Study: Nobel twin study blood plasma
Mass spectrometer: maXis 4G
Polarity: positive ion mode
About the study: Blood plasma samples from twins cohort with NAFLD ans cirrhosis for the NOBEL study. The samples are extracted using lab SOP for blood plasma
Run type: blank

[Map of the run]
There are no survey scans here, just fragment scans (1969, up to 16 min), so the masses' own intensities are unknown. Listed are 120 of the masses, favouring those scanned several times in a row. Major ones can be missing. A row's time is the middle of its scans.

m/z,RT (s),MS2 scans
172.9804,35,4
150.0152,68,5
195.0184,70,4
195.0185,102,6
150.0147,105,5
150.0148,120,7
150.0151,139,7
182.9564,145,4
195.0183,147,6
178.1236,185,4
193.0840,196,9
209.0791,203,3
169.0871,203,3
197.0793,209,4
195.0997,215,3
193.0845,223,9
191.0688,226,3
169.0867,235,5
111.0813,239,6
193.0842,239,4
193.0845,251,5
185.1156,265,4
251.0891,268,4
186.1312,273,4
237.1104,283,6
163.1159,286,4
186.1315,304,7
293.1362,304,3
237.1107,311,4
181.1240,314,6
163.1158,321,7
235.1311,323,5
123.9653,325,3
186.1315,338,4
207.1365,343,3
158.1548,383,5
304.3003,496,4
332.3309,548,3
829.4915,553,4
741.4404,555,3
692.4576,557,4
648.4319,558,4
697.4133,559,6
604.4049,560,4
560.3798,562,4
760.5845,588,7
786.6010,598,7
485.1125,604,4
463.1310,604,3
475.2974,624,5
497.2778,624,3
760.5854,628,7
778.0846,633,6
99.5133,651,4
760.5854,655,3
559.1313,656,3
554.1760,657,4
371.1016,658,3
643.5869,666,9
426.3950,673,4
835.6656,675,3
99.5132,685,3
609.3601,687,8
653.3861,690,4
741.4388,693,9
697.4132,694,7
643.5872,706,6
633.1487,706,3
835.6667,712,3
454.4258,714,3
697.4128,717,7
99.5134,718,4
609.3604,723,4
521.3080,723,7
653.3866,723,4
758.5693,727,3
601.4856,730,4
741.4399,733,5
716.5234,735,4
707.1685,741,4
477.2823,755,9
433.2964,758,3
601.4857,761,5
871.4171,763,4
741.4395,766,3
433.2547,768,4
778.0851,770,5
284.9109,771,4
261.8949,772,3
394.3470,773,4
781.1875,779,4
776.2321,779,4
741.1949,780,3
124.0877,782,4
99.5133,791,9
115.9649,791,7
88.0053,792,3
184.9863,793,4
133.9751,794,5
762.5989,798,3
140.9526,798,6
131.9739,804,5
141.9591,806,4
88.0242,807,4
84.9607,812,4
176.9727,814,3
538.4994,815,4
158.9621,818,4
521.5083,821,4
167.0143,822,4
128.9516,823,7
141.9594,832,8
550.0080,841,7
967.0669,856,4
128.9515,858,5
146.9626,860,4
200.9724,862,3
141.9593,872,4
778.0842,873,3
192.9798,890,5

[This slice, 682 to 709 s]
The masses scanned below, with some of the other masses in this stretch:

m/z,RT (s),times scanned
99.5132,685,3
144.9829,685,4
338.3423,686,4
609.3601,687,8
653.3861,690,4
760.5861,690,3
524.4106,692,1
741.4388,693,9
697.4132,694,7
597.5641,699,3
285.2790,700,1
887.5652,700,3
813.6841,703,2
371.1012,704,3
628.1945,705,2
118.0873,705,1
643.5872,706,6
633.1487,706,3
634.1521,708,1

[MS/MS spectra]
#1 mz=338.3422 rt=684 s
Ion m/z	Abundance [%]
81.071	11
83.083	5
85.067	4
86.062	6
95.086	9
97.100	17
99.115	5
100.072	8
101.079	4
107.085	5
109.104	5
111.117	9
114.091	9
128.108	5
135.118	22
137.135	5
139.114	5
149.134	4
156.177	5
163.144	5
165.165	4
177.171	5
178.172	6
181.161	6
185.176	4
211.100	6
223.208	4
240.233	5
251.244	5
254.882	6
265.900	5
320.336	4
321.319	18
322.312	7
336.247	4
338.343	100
Ion formula C22H44NO+; adduct and structure open.

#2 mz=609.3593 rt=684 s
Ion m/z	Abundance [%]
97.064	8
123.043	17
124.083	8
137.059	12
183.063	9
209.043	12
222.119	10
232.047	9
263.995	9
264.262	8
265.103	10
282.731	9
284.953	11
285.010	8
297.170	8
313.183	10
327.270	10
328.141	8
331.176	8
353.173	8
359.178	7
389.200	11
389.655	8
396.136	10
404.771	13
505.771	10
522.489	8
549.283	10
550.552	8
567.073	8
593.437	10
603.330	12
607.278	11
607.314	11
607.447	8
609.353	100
Likely siloxane background ion. A better scan would help confirm this. Estimated probability 0.93.

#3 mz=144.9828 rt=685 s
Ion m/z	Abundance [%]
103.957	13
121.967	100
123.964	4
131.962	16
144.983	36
Tentative composition C5H2N2NaS+. A better scan would help confirm this. Some main peaks are unassigned, so the spectrum may be mixed.

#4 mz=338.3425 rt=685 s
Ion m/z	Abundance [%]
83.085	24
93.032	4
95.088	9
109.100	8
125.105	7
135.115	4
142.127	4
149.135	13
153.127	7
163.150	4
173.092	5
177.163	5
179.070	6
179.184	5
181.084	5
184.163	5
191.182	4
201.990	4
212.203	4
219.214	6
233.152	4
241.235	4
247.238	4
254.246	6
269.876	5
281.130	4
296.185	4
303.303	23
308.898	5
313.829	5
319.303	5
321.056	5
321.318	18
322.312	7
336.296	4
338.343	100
Ion formula C22H44NO+; adduct and structure open.

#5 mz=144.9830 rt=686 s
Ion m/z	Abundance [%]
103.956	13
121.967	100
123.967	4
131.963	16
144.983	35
Tentative composition C5H2N2NaS+. A better scan would help confirm this. Some main peaks are unassigned, so the spectrum may be mixed.

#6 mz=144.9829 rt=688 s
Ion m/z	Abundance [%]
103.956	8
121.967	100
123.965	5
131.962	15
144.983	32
Likely inorganic or metal-containing ion. Estimated probability 0.80.

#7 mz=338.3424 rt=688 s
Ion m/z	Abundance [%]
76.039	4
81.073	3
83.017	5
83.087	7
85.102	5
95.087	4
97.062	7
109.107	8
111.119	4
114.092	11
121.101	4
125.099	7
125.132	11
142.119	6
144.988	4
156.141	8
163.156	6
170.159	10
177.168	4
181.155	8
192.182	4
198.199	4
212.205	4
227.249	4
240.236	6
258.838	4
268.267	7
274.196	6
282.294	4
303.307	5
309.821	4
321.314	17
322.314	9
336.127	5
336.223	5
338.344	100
Neutral losses: NH3 to 321.314. Candidate ion formulas, none certain: C22H44NO+, score 0.18. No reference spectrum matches.

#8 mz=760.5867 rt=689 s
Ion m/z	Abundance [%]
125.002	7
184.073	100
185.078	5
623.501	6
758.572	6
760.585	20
phosphatidylcholine; PC 34:1; C42H82NO8P; [M+H]+.
Fragment ions:
  m/z 760.585 precursor
  m/z 184.073 C5H15NO4P+

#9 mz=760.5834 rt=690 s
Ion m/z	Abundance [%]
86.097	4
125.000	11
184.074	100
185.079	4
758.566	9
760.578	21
phosphatidylcholine; PC 34:1; C42H82NO8P; [M+H]+.
Fragment ions:
  m/z 760.578 precursor
  m/z 184.074 C5H15NO4P+
  m/z 125.000 C2H6O4P+

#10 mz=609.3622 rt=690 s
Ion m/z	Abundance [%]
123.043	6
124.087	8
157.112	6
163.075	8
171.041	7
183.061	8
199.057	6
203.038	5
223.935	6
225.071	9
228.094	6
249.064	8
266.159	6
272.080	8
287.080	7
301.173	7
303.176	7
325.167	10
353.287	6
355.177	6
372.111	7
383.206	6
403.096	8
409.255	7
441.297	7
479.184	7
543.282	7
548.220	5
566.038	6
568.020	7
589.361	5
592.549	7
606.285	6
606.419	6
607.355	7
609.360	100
Likely siloxane background ion. A better scan would help confirm this. Estimated probability 0.91.

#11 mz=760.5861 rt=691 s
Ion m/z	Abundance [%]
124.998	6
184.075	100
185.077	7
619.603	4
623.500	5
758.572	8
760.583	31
Likely formula C42H82NO8P ([M+H]+, ion C42H83NO8P+). Estimated probability 0.92.
Fragment ions:
  m/z 760.583 precursor
  m/z 619.603 C41H79O3+
  m/z 184.075 C12H10NO+

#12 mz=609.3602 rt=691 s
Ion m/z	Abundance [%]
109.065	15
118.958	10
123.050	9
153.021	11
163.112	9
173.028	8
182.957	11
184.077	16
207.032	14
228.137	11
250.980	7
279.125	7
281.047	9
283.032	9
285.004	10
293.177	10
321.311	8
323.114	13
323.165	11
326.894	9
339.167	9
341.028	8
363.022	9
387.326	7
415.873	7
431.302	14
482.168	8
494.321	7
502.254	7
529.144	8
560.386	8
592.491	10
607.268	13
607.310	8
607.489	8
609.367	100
Likely siloxane background ion. A better scan would help confirm this. Estimated probability 0.93.

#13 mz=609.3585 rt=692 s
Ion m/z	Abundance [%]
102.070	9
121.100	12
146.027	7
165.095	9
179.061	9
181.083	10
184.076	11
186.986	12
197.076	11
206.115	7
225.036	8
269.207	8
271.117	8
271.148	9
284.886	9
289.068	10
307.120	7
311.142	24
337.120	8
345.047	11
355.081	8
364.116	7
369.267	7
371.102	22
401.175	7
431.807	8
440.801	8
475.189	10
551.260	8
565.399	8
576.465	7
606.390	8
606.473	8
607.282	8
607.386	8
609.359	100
Likely siloxane background ion. A better scan would help confirm this. Estimated probability 0.93.

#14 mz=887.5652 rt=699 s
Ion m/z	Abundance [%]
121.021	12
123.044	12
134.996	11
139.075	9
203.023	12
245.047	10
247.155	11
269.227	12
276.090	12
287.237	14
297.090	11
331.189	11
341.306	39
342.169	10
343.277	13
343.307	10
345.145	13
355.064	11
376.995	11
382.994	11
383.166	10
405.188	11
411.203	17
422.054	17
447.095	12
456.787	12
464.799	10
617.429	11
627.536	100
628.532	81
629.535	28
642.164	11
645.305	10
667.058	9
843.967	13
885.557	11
Probably PI 38:4, C47H83O13P, as [M+H]+. Estimated probability 0.75.
Fragment ions:
  m/z 645.305 C31H50O12P+
  m/z 627.536 C41H71O4+
  m/z 617.429 C37H62O5P+
  m/z 411.203 C21H31O8+
  m/z 405.188 C15H34O10P+
  m/z 345.145 C16H26O6P+
  m/z 341.306 C21H41O3+
  m/z 297.090 C21H13O2+
  m/z 287.237 C20H31O+
  m/z 276.090 C15H17O3P+•
  m/z 269.227 C20H29+
  m/z 247.155 C12H23O5+
  m/z 139.075 C8H11O2+
  m/z 123.044 C7H7O2+

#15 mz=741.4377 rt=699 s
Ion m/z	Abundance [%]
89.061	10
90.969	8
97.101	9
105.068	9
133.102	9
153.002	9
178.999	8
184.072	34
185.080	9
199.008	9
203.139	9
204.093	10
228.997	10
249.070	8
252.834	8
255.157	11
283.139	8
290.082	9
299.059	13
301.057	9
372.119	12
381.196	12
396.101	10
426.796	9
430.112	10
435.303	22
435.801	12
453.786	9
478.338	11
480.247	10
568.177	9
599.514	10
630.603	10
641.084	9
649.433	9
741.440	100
Formula: undetermined. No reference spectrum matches.

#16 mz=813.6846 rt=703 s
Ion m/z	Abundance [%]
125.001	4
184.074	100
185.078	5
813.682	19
SM 42:2;O2, C47H93N2O6P, [M+H]+; sphingomyelin by its class-specific fragments.
Fragment ions:
  m/z 184.074 C5H15NO4P+

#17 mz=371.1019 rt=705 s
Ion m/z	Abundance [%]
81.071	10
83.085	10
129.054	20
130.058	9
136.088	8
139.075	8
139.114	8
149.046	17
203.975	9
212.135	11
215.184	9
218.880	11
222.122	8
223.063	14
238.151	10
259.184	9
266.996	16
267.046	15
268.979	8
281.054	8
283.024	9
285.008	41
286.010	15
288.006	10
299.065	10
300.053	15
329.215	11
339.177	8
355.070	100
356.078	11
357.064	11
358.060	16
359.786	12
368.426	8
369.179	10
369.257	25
Formula: undetermined. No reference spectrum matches.

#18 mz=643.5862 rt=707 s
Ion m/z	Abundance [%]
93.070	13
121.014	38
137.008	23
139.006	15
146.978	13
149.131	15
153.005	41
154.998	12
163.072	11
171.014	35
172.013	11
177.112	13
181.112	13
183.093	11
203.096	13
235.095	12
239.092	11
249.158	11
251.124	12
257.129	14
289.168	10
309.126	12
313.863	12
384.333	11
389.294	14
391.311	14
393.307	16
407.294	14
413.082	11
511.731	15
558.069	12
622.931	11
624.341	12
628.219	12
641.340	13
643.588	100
Formula: undetermined. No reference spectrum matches.

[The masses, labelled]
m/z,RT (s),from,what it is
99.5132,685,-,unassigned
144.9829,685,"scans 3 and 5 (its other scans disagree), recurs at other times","tentatively C5H2N2NaS+ (the spectrum may be mixed) (perhaps background, or a peak's tail)"
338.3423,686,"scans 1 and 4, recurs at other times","probably C22H44NO+ (perhaps background, or a peak's tail)"
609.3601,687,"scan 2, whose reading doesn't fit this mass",unassigned
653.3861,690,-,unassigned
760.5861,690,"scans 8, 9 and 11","PC 34:1, C42H82NO8P [M+H]+"
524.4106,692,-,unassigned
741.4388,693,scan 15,unassigned
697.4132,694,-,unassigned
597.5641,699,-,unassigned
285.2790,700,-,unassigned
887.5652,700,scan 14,"likely PI 38:4, C47H83O13P [M+H]+"
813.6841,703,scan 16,"SM 42:2;O2, C47H93N2O6P [M+H]+"
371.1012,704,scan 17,unassigned
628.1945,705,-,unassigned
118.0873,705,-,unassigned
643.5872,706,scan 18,unassigned
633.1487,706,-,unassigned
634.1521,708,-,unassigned